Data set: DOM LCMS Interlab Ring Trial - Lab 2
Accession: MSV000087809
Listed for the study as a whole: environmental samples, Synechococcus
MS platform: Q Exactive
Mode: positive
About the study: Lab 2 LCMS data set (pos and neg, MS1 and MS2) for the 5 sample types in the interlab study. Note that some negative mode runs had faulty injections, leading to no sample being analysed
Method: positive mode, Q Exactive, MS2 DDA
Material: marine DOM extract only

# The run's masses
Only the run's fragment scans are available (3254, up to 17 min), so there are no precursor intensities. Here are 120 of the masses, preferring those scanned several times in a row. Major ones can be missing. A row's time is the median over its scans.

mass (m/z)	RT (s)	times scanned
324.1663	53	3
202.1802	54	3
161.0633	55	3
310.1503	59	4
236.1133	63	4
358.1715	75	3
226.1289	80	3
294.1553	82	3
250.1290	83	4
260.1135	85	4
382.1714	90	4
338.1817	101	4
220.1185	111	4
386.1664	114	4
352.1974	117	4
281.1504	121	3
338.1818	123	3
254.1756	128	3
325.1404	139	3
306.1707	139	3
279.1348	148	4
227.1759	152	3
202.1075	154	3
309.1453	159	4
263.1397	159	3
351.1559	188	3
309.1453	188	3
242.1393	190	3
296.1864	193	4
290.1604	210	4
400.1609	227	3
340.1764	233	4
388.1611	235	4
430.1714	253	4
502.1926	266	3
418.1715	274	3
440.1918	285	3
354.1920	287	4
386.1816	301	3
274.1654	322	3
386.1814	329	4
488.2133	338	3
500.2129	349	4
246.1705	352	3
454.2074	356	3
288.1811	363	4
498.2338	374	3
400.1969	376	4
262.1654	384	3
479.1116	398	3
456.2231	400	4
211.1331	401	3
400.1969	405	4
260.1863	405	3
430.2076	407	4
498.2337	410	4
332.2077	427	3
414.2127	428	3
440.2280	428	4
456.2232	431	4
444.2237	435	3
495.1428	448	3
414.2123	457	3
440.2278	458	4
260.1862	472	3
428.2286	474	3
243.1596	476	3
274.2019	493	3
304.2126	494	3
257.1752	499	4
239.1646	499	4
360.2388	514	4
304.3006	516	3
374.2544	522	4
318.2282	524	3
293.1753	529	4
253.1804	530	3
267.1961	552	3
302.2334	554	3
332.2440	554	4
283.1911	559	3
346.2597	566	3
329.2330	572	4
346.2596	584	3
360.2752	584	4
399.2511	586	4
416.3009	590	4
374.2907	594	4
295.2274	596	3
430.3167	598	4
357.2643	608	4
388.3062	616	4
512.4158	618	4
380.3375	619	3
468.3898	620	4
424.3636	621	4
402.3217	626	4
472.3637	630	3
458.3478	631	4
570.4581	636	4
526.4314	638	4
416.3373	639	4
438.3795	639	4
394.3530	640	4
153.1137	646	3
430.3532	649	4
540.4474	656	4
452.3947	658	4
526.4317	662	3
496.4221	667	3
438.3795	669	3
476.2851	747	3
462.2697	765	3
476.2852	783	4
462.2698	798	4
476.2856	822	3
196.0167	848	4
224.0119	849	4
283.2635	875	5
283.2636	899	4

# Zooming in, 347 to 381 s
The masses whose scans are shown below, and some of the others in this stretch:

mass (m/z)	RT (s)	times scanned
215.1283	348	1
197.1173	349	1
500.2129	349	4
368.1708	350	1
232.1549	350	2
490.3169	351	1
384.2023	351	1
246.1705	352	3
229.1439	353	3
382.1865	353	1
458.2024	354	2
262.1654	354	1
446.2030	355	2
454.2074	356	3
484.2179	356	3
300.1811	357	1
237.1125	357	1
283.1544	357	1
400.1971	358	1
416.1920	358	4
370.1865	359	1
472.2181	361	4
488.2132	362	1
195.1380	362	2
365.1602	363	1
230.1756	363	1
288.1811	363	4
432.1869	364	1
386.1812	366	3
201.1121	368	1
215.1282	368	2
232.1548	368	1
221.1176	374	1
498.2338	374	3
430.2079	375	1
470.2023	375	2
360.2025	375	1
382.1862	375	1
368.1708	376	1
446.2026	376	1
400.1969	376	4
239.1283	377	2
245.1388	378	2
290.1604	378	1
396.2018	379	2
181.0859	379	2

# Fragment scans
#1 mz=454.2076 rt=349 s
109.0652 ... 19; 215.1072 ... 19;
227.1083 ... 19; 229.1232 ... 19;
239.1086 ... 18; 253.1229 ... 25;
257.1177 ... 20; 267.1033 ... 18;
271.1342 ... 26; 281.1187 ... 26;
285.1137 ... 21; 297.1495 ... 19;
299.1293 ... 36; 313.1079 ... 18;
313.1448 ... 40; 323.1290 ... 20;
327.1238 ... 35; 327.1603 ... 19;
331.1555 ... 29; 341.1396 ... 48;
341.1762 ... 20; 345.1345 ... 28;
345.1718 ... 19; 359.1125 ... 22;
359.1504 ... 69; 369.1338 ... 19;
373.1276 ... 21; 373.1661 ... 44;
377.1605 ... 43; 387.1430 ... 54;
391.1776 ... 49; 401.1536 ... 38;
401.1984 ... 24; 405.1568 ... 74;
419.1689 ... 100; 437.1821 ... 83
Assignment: Likely formula C22H28O9 ([M+NH4]+, ion C22H32NO9+). Estimated probability 0.97.
Peaks:
- 109.0652: C7H9O+
- 215.1072: C14H15O2+
- 229.1232: C15H17O2+
- 257.1177: C16H17O3+
- 271.1342: C17H19O3+
- 297.1495: C19H21O3+
- 313.1448: C19H21O4+
- 323.1290: C20H19O4+
- 327.1238: C19H19O5+
- 327.1603: C20H23O4+
- 331.1555: C19H23O5+
- 341.1396: C20H21O5+
- 341.1762: C21H25O4+
- 345.1345: C19H21O6+
- 359.1125: C19H19O7+
- 359.1504: C20H23O6+
- 369.1338: C21H21O6+
- 373.1276: C20H21O7+
- 373.1661: C21H25O6+
- 377.1605: C20H25O7+ (C2H7NO2 lost)
- 387.1430: C21H23O7+
- 405.1568: C21H25O8+
- 419.1689: C22H27O8+ (H2O + NH3 lost)
- 437.1821: C22H29O9+ (NH3 lost)

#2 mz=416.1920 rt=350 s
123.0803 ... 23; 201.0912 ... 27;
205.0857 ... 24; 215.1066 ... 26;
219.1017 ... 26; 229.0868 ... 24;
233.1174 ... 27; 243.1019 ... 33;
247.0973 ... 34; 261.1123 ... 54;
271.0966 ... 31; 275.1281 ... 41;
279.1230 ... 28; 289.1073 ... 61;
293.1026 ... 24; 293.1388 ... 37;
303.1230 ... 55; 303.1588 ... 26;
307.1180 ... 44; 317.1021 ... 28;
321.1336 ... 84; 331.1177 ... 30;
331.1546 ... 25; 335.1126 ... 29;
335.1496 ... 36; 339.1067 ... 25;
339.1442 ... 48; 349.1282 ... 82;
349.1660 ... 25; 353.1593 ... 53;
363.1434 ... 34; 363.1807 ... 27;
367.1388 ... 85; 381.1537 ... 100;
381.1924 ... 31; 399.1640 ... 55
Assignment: Likely formula C19H26O9 ([M+NH4]+, ion C19H30NO9+). Estimated probability 0.96.
Peaks:
- 201.0912: C13H13O2+
- 205.0857: C12H13O3+
- 215.1066: C14H15O2+
- 219.1017: C13H15O3+
- 233.1174: C14H17O3+
- 271.0966: C16H15O4+
- 275.1281: C16H19O4+
- 279.1230: C15H19O5+
- 289.1073: C16H17O5+
- 293.1388: C16H21O5+
- 303.1230: C17H19O5+
- 303.1588: C18H23O4+
- 307.1180: C16H19O6+
- 317.1021: C17H17O6+
- 321.1336: C17H21O6+
- 331.1177: C18H19O6+
- 335.1126: C17H19O7+
- 335.1496: C18H23O6+
- 339.1067: C16H19O8+
- 339.1442: C17H23O7+ (C2H7NO2 lost)
- 349.1282: C18H21O7+
- 353.1593: C18H25O7+ (CH5NO2 lost)
- 363.1434: C19H23O7+ (2 H2O + NH3 lost)
- 367.1388: C18H23O8+
- 381.1537: C19H25O8+ (H2O + NH3 lost)
- 399.1640: C19H27O9+ (NH3 lost)

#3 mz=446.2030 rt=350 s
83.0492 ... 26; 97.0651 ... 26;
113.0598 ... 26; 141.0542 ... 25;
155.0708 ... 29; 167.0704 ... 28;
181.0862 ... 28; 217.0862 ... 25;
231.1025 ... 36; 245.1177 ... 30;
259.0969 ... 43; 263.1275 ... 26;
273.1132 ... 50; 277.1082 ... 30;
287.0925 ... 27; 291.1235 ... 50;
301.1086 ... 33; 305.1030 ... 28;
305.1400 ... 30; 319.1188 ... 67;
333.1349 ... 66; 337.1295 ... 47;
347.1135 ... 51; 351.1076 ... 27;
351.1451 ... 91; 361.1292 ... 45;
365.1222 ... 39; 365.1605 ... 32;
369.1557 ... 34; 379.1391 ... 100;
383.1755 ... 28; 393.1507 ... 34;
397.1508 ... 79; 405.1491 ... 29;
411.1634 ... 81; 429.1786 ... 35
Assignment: The ion is C20H32NO10+. Estimated probability 0.97.
Peaks:
- 83.0492: C5H7O+
- 97.0651: C6H9O+
- 113.0598: C6H9O2+
- 141.0542: C7H9O3+
- 155.0708: C8H11O3+
- 167.0704: C9H11O3+
- 181.0862: C10H13O3+
- 217.0862: C13H13O3+
- 231.1025: C14H15O3+
- 245.1177: C15H17O3+
- 263.1275: C15H19O4+
- 301.1086: C17H17O5+
- 305.1400: C17H21O5+
- 319.1188: C17H19O6+
- 333.1349: C18H21O6+
- 337.1295: C17H21O7+
- 347.1135: C18H19O7+
- 351.1076: C17H19O8+
- 351.1451: C18H23O7+
- 361.1292: C19H21O7+
- 365.1222: C18H21O8+
- 365.1605: C19H25O7+
- 369.1557: C18H25O8+ (C2H7NO2 lost)
- 379.1391: C19H23O8+
- 397.1508: C19H25O9+

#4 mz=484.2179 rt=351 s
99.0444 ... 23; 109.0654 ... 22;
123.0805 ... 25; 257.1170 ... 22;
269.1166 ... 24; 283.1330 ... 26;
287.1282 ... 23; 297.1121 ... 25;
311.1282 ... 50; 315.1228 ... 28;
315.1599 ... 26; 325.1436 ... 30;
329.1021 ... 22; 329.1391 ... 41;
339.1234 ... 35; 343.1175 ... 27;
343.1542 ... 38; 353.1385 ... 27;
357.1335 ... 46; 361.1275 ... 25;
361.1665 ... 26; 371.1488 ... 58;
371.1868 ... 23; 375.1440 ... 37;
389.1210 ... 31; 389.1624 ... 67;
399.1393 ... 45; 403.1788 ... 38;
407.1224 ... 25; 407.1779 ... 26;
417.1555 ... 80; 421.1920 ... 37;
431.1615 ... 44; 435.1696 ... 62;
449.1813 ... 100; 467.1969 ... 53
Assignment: The ion is C23H34NO10+. Estimated probability 1.00.
Peaks:
- 99.0444: C5H7O2+
- 109.0654: C7H9O+
- 257.1170: C16H17O3+
- 287.1282: C17H19O4+
- 315.1599: C19H23O4+
- 325.1436: C20H21O4+
- 339.1234: C20H19O5+
- 343.1542: C20H23O5+
- 353.1385: C21H21O5+
- 357.1335: C20H21O6+
- 361.1665: C20H25O6+
- 371.1488: C21H23O6+
- 371.1868: C22H27O5+
- 375.1440: C20H23O7+
- 407.1779: C17H29NO10+•
- 417.1555: C22H25O8+
- 449.1813: C23H29O9+ (H2O + NH3 lost)

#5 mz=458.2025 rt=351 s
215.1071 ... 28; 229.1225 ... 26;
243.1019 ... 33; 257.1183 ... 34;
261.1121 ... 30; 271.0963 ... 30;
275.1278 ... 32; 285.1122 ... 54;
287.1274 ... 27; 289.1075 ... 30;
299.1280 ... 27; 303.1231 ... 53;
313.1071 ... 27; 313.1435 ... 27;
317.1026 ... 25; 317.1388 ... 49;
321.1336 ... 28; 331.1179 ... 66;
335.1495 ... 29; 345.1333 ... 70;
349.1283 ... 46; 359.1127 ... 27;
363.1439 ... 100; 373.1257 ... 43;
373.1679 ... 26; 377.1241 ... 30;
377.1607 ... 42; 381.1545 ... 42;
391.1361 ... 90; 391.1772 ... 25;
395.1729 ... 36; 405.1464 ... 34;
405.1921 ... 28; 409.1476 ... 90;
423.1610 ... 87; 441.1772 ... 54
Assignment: Likely formula C21H28O10 ([M+NH4]+, ion C21H32NO10+). Estimated probability 0.96.
Peaks:
- 215.1071: C14H15O2+
- 229.1225: C15H17O2+
- 243.1019: C15H15O3+
- 261.1121: C15H17O4+
- 275.1278: C16H19O4+
- 299.1280: C18H19O4+
- 313.1071: C18H17O5+
- 313.1435: C19H21O4+
- 317.1388: C18H21O5+
- 321.1336: C17H21O6+
- 331.1179: C18H19O6+
- 335.1495: C18H23O6+
- 345.1333: C19H21O6+
- 349.1283: C18H21O7+
- 359.1127: C19H19O7+
- 363.1439: C19H23O7+
- 377.1241: C19H21O8+
- 377.1607: C20H25O7+
- 381.1545: C19H25O8+ (C2H7NO2 lost)
- 441.1772: C21H29O10+ (NH3 lost)

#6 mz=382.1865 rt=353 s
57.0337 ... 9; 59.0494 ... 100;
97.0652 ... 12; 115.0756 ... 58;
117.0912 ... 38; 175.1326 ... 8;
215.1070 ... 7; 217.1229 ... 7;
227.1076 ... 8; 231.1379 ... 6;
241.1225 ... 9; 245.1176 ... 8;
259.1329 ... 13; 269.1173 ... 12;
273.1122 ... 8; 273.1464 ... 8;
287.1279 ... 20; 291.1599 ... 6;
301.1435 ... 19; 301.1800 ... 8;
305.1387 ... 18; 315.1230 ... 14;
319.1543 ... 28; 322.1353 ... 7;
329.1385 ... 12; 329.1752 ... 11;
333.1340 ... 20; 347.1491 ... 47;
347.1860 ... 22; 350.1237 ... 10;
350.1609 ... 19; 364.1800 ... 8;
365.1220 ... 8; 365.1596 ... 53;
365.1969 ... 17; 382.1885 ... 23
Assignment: Likely formula C19H24O7 ([M+NH4]+, ion C19H28NO7+). Estimated probability 0.97.
Peaks:
- 57.0337: C3H5O+
- 59.0494: C3H7O+
- 97.0652: C6H9O+
- 115.0756: C6H11O2+
- 117.0912: C6H13O2+
- 175.1326: C9H19O3+
- 215.1070: C14H15O2+
- 217.1229: C14H17O2+
- 231.1379: C15H19O2+
- 241.1225: C16H17O2+
- 245.1176: C15H17O3+
- 259.1329: C16H19O3+
- 269.1173: C17H17O3+
- 273.1122: C16H17O4+
- 287.1279: C17H19O4+
- 291.1599: C17H23O4+ (C2H5NO3 lost)
- 301.1435: C18H21O4+
- 305.1387: C17H21O5+ (C2H7NO2 lost)
- 315.1230: C18H19O5+
- 319.1543: C18H23O5+ (CH5NO2 lost)
- 329.1385: C19H21O5+ (2 H2O + NH3 lost)
- 333.1340: C18H21O6+
- 347.1491: C19H23O6+ (H2O + NH3 lost)
- 350.1609: C18H24NO6+ (CH4O lost)
- 365.1596: C19H25O7+ (NH3 lost)
- 382.1885: C19H28NO7+ precursor

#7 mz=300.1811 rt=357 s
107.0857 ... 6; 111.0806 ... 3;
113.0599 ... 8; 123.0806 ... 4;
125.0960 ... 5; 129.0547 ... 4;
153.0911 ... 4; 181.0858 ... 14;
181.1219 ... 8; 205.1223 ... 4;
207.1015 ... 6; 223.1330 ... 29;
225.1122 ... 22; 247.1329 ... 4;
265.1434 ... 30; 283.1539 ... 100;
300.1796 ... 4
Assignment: Likely formula C15H22O5 ([M+NH4]+, ion C15H26NO5+). Estimated probability 0.99.
Peaks:
- 107.0857: C8H11+
- 113.0599: C6H9O2+
- 125.0960: C8H13O+
- 181.0858: C10H13O3+
- 181.1219: C11H17O2+
- 205.1223: C13H17O2+
- 207.1015: C12H15O3+
- 223.1330: C13H19O3+ (C2H7NO2 lost)
- 225.1122: C12H17O4+ (C3H9NO lost)
- 247.1329: C15H19O3+ (2 H2O + NH3 lost)
- 265.1434: C15H21O4+ (H2O + NH3 lost)
- 283.1539: C15H23O5+ (NH3 lost)
- 300.1796: C15H26NO5+ precursor

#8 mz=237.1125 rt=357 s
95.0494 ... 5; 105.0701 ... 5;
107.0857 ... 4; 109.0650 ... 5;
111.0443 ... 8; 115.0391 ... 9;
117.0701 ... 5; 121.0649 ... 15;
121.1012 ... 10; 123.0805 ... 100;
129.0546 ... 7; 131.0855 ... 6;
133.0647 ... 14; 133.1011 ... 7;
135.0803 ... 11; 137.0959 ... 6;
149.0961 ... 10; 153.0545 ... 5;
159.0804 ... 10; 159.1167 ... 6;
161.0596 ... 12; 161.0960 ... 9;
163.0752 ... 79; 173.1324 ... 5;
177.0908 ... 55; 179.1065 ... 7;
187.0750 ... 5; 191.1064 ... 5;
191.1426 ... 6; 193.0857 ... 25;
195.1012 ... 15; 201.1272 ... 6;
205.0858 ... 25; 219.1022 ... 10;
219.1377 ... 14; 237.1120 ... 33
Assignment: The ion is C13H17O4+. Estimated probability 1.00.
Peaks:
- 95.0494: C6H7O+
- 105.0701: C8H9+
- 107.0857: C8H11+
- 109.0650: C7H9O+
- 111.0443: C6H7O2+
- 115.0391: C5H7O3+
- 117.0701: C9H9+
- 121.0649: C8H9O+
- 121.1012: C9H13+
- 129.0546: C6H9O3+
- 131.0855: C10H11+
- 133.0647: C9H9O+
- 133.1011: C10H13+
- 135.0803: C9H11O+
- 137.0959: C9H13O+
- 149.0961: C10H13O+ (C3H4O3 lost)
- 153.0545: C8H9O3+ (C5H8O lost)
- 159.0804: C11H11O+ (C2H6O3 lost)
- 159.1167: C12H15+ (CH2O4 lost)
- 161.0596: C10H9O2+ (C3H8O2 lost)
- 161.0960: C11H13O+ (C2H4O3 lost)
- 163.0752: C10H11O2+ (C3H6O2 lost)
- 177.0908: C11H13O2+ (C2H4O2 lost)
- 179.1065: C11H15O2+ (C2H2O2 lost)
- 187.0750: C12H11O2+
- 191.1064: C12H15O2+ (CH2O2 lost)
- 193.0857: C11H13O3+ (C2H4O lost)
- 195.1012: C11H15O3+ (C2H2O lost)
- 205.0858: C12H13O3+ (CH4O lost)
- 219.1022: C13H15O3+ (H2O lost)
- 237.1120: C13H17O4+ precursor

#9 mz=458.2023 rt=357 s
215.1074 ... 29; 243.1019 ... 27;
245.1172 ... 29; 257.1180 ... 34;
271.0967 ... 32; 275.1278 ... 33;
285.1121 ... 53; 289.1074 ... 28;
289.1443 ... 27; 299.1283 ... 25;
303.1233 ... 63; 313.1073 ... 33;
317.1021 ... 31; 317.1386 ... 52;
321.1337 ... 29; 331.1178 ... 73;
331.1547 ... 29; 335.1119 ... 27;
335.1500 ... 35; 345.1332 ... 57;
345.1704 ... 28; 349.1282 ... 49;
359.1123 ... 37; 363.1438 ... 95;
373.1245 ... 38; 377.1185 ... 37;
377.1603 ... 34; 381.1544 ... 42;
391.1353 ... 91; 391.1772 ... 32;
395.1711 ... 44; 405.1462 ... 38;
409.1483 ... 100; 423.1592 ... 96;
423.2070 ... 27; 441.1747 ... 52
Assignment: The ion is C21H32NO10+. Estimated probability 1.00.
Peaks:
- 215.1074: C14H15O2+
- 243.1019: C15H15O3+
- 245.1172: C15H17O3+
- 275.1278: C16H19O4+
- 289.1443: C17H21O4+
- 299.1283: C18H19O4+
- 313.1073: C18H17O5+
- 317.1386: C18H21O5+
- 321.1337: C17H21O6+
- 331.1178: C18H19O6+
- 331.1547: C19H23O5+
- 335.1500: C18H23O6+
- 345.1332: C19H21O6+
- 345.1704: C20H25O5+
- 349.1282: C18H21O7+
- 359.1123: C19H19O7+
- 363.1438: C19H23O7+
- 377.1603: C20H25O7+
- 381.1544: C19H25O8+ (C2H7NO2 lost)
- 395.1711: C20H27O8+ (CH5NO2 lost)
- 409.1483: C20H25O9+
- 441.1747: C21H29O10+ (NH3 lost)

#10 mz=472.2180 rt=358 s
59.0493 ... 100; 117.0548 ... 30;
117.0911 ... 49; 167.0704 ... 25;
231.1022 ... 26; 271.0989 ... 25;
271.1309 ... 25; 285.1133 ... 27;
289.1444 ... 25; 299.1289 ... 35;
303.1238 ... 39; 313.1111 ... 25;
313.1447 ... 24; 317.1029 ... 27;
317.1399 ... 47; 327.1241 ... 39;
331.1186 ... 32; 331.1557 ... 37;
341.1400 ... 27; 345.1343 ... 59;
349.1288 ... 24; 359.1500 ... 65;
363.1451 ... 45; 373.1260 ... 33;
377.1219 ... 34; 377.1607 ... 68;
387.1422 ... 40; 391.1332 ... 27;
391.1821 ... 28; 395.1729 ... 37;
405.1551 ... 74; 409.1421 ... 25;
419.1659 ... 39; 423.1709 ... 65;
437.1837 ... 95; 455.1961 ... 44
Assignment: Likely formula C22H30O10 ([M+NH4]+, ion C22H34NO10+). Estimated probability 0.94.
Peaks:
- 59.0493: C3H7O+
- 117.0548: C5H9O3+
- 117.0911: C6H13O2+
- 167.0704: C9H11O3+
- 231.1022: C14H15O3+
- 289.1444: C17H21O4+
- 313.1447: C19H21O4+
- 327.1241: C19H19O5+
- 331.1557: C19H23O5+
- 341.1400: C20H21O5+
- 345.1343: C19H21O6+
- 359.1500: C20H23O6+
- 363.1451: C19H23O7+
- 377.1219: C19H21O8+
- 377.1607: C20H25O7+
- 405.1551: C21H25O8+

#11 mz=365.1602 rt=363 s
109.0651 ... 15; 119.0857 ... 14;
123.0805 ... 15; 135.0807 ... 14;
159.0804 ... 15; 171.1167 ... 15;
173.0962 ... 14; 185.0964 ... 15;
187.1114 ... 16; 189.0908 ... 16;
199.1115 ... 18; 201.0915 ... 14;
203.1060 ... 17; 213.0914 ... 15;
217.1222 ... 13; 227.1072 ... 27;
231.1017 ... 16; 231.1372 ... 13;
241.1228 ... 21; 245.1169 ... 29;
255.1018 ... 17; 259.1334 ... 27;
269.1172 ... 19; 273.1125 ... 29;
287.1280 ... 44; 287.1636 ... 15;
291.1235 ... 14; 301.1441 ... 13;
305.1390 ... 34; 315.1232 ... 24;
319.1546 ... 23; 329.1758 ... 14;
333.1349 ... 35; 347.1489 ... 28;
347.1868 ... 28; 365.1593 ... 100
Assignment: The ion is C19H25O7+. Estimated probability 1.00.
Peaks:
- 109.0651: C7H9O+
- 119.0857: C9H11+
- 135.0807: C9H11O+
- 159.0804: C11H11O+
- 171.1167: C13H15+
- 173.0962: C12H13O+
- 185.0964: C13H13O+
- 187.1114: C13H15O+
- 189.0908: C12H13O2+
- 199.1115: C14H15O+
- 201.0915: C13H13O2+
- 203.1060: C13H15O2+
- 213.0914: C14H13O2+
- 217.1222: C14H17O2+
- 227.1072: C15H15O2+
- 231.1017: C14H15O3+
- 231.1372: C15H19O2+
- 241.1228: C16H17O2+
- 245.1169: C15H17O3+
- 255.1018: C16H15O3+
- 259.1334: C16H19O3+
- 269.1172: C17H17O3+
- 273.1125: C16H17O4+ (C3H8O3 lost)
- 287.1280: C17H19O4+ (C2H6O3 lost)
- 287.1636: C18H23O3+ (CH2O4 lost)
- 291.1235: C16H19O5+ (C3H6O2 lost)
- 301.1441: C18H21O4+ (CH2O2 + H2O lost)
- 305.1390: C17H21O5+ (C2H4O2 lost)
- 315.1232: C18H19O5+
- 319.1546: C18H23O5+ (CH2O2 lost)
- 333.1349: C18H21O6+ (CH4O lost)
- 347.1489: C19H23O6+ (H2O lost)
- 365.1593: C19H25O7+ precursor

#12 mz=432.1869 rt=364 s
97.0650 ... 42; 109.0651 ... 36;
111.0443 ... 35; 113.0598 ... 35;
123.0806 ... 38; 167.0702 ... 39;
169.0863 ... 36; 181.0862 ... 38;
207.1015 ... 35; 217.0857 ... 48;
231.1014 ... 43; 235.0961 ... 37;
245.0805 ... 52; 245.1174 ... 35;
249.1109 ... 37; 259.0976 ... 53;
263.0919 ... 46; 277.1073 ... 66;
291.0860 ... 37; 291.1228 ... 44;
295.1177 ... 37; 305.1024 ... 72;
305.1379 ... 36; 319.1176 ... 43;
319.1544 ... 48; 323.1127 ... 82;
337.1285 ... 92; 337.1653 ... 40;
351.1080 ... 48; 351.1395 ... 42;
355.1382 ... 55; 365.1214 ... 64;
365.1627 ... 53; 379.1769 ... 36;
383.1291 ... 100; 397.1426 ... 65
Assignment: Likely formula C19H26O10 ([M+NH4]+, ion C19H30NO10+). Estimated probability 0.91.
Peaks:
- 97.0650: C6H9O+
- 109.0651: C7H9O+
- 111.0443: C6H7O2+
- 113.0598: C6H9O2+
- 167.0702: C9H11O3+
- 169.0863: C9H13O3+
- 181.0862: C10H13O3+
- 207.1015: C12H15O3+
- 217.0857: C13H13O3+
- 231.1014: C14H15O3+
- 235.0961: C13H15O4+
- 291.1228: C16H19O5+
- 295.1177: C15H19O6+
- 305.1024: C16H17O6+
- 305.1379: C17H21O5+
- 319.1176: C17H19O6+
- 319.1544: C18H23O5+
- 323.1127: C16H19O7+
- 337.1285: C17H21O7+
- 337.1653: C18H25O6+ (CH5NO4 lost)
- 351.1080: C17H19O8+
- 355.1382: C17H23O8+ (C2H7NO2 lost)

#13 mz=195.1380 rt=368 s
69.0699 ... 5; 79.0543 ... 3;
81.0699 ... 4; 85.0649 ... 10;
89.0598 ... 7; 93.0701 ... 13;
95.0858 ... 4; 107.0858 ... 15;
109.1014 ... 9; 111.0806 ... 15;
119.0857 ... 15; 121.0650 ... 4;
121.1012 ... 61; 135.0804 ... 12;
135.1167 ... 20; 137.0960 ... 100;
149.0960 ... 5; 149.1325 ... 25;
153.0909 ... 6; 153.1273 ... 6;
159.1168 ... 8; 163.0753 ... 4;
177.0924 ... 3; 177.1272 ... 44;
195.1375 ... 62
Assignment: The ion is C12H19O2+. Estimated probability 1.00.
Peaks:
- 69.0699: C5H9+
- 85.0649: C5H9O+
- 93.0701: C7H9+
- 95.0858: C7H11+
- 107.0858: C8H11+ (C4H8O2 lost)
- 109.1014: C8H13+ (C4H6O2 lost)
- 111.0806: C7H11O+ (C5H8O lost)
- 119.0857: C9H11+ (C3H8O2 lost)
- 121.0650: C8H9O+ (C4H10O lost)
- 121.1012: C9H13+ (C3H6O2 lost)
- 135.0804: C9H11O+ (C3H8O lost)
- 135.1167: C10H15+ (C2H4O2 lost)
- 137.0960: C9H13O+ (C3H6O lost)
- 149.0960: C10H13O+ (C2H6O lost)
- 149.1325: C11H17+ (CH2O2 lost)
- 153.0909: C9H13O2+ (C3H6 lost)
- 153.1273: C10H17O+ (C2H2O lost)
- 159.1168: C12H15+ (2 H2O lost)
- 177.1272: C12H17O+ (H2O lost)
- 195.1375: C12H19O2+ precursor

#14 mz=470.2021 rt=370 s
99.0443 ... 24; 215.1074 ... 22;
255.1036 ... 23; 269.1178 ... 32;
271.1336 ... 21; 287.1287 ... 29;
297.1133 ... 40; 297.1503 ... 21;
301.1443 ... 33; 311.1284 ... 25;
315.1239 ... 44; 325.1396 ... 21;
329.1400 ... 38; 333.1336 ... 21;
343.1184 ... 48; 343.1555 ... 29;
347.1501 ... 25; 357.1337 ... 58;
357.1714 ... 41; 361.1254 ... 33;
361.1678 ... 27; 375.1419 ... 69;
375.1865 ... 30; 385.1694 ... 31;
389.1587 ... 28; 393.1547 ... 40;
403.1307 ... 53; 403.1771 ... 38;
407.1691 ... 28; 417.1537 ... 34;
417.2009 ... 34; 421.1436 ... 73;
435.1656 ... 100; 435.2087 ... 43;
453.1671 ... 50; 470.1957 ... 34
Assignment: The ion is C22H32NO10+. Estimated probability 1.00.
Peaks:
- 99.0443: C5H7O2+
- 215.1074: C14H15O2+
- 255.1036: C19H13N+•
- 271.1336: C17H19O3+
- 287.1287: C17H19O4+
- 297.1503: C19H21O3+
- 301.1443: C18H21O4+
- 311.1284: C19H19O4+
- 329.1400: C19H21O5+
- 333.1336: C18H21O6+
- 343.1184: C19H19O6+
- 343.1555: C20H23O5+
- 347.1501: C19H23O6+
- 357.1337: C20H21O6+
- 357.1714: C21H25O5+
- 389.1587: C21H25O7+
- 393.1547: C20H25O8+ (C2H7NO2 lost)
- 407.1691: C21H27O8+ (CH5NO2 lost)
- 417.1537: C22H25O8+ (2 H2O + NH3 lost)
- 417.2009: C19H31NO9+•
- 435.1656: C22H27O9+ (H2O + NH3 lost)

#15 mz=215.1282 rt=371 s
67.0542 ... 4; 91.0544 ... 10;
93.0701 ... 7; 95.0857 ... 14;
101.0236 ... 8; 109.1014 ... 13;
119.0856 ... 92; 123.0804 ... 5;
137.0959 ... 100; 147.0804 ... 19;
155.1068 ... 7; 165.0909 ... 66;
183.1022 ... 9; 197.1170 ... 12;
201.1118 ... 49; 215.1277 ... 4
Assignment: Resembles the [M+H]+ spectrum of 10-Methoxy-10-oxodecanoic acid (COC(=O)CCCCCCCCC(=O)O, m/z 217.1434); the precursor differs by -H2. Likely C11H18O4, observed as [M+H]+. The formula is firmer than the structure.
Peaks:
- 67.0542: C5H7+
- 91.0544: C7H7+
- 93.0701: C7H9+
- 95.0857: C7H11+
- 109.1014: C8H13+
- 119.0856: C9H11+
- 137.0959: C9H13O+ (C2H6O3 lost)
- 147.0804: C10H11O+
- 165.0909: C10H13O2+
- 183.1022: C10H15O3+ (CH4O lost)
- 201.1118: C10H17O4+ (CH2 lost)
- 215.1277: C11H19O4+ precursor

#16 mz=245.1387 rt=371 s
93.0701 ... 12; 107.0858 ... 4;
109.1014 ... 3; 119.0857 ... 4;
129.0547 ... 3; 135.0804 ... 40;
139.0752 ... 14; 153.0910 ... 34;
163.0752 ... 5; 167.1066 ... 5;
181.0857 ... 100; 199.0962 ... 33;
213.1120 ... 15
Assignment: Likely formula C12H20O5 ([M+H]+, ion C12H21O5+). Estimated probability 0.98.
Peaks:
- 93.0701: C7H9+
- 135.0804: C9H11O+
- 139.0752: C8H11O2+
- 153.0910: C9H13O2+ (C3H8O3 lost)
- 163.0752: C10H11O2+
- 167.1066: C10H15O2+ (C2H6O3 lost)
- 181.0857: C10H13O3+
- 199.0962: C10H15O4+ (C2H6O lost)
- 213.1120: C11H17O4+ (CH4O lost)

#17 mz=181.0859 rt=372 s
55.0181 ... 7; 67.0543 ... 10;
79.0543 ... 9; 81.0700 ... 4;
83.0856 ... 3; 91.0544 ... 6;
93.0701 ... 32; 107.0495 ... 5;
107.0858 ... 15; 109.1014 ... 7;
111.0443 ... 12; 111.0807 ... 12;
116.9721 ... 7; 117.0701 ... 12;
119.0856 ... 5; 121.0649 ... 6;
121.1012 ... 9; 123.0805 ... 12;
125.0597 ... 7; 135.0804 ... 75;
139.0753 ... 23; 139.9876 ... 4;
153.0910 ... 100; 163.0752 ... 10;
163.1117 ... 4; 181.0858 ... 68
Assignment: The ion is C10H13O3+. Estimated probability 1.00.
Peaks:
- 55.0181: C3H3O+
- 67.0543: C5H7+
- 79.0543: C6H7+
- 81.0700: C6H9+
- 91.0544: C7H7+ (C3H6O3 lost)
- 93.0701: C7H9+ (C3H4O3 lost)
- 107.0495: C7H7O+ (C3H6O2 lost)
- 107.0858: C8H11+ (C2H2O3 lost)
- 109.1014: C8H13+ (C2O3 lost)
- 111.0443: C6H7O2+ (C4H6O lost)
- 111.0807: C7H11O+ (C3H2O2 lost)
- 117.0701: C9H9+ (CH2O2 + H2O lost)
- 119.0856: C9H11+ (CH2O3 lost)
- 121.0649: C8H9O+ (C2H4O2 lost)
- 125.0597: C7H9O2+ (C3H4O lost)
- 135.0804: C9H11O+ (CH2O2 lost)
- 139.0753: C8H11O2+ (C2H2O lost)
- 153.0910: C9H13O2+ (CO lost)
- 163.0752: C10H11O2+ (H2O lost)
- 181.0858: C10H13O3+ precursor

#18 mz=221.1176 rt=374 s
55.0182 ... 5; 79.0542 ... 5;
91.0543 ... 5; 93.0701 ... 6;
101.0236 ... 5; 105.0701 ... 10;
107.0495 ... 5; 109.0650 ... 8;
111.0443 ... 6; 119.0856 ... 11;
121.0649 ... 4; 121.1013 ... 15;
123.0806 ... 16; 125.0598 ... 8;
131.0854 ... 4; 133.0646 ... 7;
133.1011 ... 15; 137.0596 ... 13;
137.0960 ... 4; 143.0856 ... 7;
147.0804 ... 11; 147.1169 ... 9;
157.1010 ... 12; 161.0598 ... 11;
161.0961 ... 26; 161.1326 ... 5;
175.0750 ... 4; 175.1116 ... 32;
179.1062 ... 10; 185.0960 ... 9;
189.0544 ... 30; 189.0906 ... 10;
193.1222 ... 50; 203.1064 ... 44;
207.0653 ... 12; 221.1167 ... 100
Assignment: The ion is C13H17O3+. Estimated probability 1.00.
Peaks:
- 55.0182: C3H3O+
- 79.0542: C6H7+
- 91.0543: C7H7+
- 93.0701: C7H9+
- 101.0236: C4H5O3+
- 105.0701: C8H9+
- 107.0495: C7H7O+
- 109.0650: C7H9O+
- 111.0443: C6H7O2+
- 119.0856: C9H11+
- 121.0649: C8H9O+
- 121.1013: C9H13+
- 125.0598: C7H9O2+ (C6H8O lost)
- 131.0854: C10H11+ (C3H6O3 lost)
- 133.0646: C9H9O+ (C4H8O2 lost)
- 133.1011: C10H13+ (C3H4O3 lost)
- 137.0596: C8H9O2+ (C5H8O lost)
- 137.0960: C9H13O+ (C4H4O2 lost)
- 143.0856: C11H11+ (C2H6O3 lost)
- 147.0804: C10H11O+ (C3H6O2 lost)
- 147.1169: C11H15+ (C2H2O3 lost)
- 157.1010: C12H13+ (CH2O2 + H2O lost)
- 161.0598: C10H9O2+ (C3H8O lost)
- 161.0961: C11H13O+ (C2H4O2 lost)
- 175.0750: C11H11O2+ (C2H6O lost)
- 175.1116: C12H15O+ (CH2O2 lost)
- 179.1062: C11H15O2+ (C2H2O lost)
- 185.0960: C13H13O+ (2 H2O lost)
- 189.0906: C12H13O2+ (CH4O lost)
- 193.1222: C12H17O2+ (CO lost)
- 203.1064: C13H15O2+ (H2O lost)
- 221.1167: C13H17O3+ precursor

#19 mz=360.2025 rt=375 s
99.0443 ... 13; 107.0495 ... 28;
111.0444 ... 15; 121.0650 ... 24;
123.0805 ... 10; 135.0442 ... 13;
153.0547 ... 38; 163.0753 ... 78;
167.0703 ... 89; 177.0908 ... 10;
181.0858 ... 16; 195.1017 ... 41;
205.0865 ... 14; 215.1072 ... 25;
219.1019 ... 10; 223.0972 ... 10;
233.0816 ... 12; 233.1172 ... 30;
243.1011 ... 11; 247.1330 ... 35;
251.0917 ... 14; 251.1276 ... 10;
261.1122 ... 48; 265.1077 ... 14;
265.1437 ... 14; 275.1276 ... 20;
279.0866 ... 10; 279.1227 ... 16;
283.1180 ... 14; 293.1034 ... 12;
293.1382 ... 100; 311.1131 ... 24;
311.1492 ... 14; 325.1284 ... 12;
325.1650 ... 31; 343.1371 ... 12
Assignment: Likely formula C17H26O7 ([M+NH4]+, ion C17H30NO7+). Estimated probability 0.99.
Peaks:
- 99.0443: C5H7O2+
- 107.0495: C7H7O+
- 111.0444: C6H7O2+
- 121.0650: C8H9O+
- 135.0442: C8H7O2+
- 153.0547: C8H9O3+
- 163.0753: C10H11O2+
- 167.0703: C9H11O3+
- 177.0908: C11H13O2+
- 181.0858: C10H13O3+
- 195.1017: C11H15O3+
- 215.1072: C14H15O2+
- 233.1172: C14H17O3+
- 243.1011: C15H15O3+
- 247.1330: C15H19O3+
- 251.1276: C14H19O4+
- 261.1122: C15H17O4+
- 265.1077: C14H17O5+
- 265.1437: C15H21O4+
- 275.1276: C16H19O4+
- 279.1227: C15H19O5+
- 283.1180: C14H19O6+
- 293.1382: C16H21O5+
- 311.1492: C16H23O6+
- 325.1650: C17H25O6+ (H2O + NH3 lost)

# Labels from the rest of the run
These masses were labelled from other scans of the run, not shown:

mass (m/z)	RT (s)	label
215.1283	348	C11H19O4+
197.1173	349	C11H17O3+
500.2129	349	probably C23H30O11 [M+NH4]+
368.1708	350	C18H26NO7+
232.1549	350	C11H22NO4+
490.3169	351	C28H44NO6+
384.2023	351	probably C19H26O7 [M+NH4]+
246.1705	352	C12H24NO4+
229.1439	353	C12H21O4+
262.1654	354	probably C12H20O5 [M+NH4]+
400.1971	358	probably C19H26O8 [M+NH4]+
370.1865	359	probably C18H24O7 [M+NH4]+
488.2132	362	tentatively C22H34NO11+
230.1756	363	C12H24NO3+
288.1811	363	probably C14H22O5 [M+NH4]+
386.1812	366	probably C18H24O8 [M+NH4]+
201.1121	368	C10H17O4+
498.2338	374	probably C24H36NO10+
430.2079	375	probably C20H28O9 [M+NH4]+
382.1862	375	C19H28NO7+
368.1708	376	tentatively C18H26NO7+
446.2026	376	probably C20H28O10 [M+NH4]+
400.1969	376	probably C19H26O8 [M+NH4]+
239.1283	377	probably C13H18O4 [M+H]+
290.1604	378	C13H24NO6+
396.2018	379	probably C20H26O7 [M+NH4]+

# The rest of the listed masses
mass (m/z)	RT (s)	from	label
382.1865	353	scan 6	probably C19H24O7 [M+NH4]+
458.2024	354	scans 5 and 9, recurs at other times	probably C21H28O10 [M+NH4]+ (perhaps background, or a peak's tail)
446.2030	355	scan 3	C20H32NO10+
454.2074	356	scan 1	probably C22H28O9 [M+NH4]+
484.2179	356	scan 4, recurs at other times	C23H34NO10+ (perhaps background, or a peak's tail)
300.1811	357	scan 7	probably C15H22O5 [M+NH4]+
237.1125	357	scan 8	C13H17O4+
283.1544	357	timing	probably [M+H]+ of the molecule that gives 300.1811 (C15H22O5)
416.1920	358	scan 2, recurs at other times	probably C19H26O9 [M+NH4]+ (perhaps background, or a peak's tail)
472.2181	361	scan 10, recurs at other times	probably C22H30O10 [M+NH4]+ (perhaps background, or a peak's tail)
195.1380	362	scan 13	C12H19O2+
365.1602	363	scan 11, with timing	probably [M+H-H2O]+ of the molecule that gives 400.1971 (C19H26O8)
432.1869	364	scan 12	probably C19H26O10 [M+NH4]+
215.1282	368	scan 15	probably C11H18O4 [M+H]+
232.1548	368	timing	probably [M+NH4]+ of the molecule that gives 215.1282 (C11H18O4)
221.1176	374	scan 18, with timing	probably [M+H-H2O]+ of the molecule that gives 239.1283 (C13H18O4)
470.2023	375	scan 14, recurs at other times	C22H32NO10+ (perhaps background, or a peak's tail)
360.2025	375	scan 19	probably C17H26O7 [M+NH4]+
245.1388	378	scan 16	probably C12H20O5 [M+H]+
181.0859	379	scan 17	C10H13O3+

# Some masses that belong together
- At 357 s, 2 masses probably come from one molecule, C15H22O5: 300.1811 [M+NH4]+ and 283.1544 [M+H]+.
- At 358 s, 2 masses probably come from one molecule, C19H26O8: 400.1971 [M+NH4]+ and 365.1602 [M+H-H2O]+.
- At 368 s, 2 masses probably come from one molecule, C11H18O4: 215.1282 [M+H]+ and 232.1548 [M+NH4]+.
- At 377 s, 2 masses probably come from one molecule, C13H18O4: 239.1283 [M+H]+ and 221.1176 [M+H-H2O]+.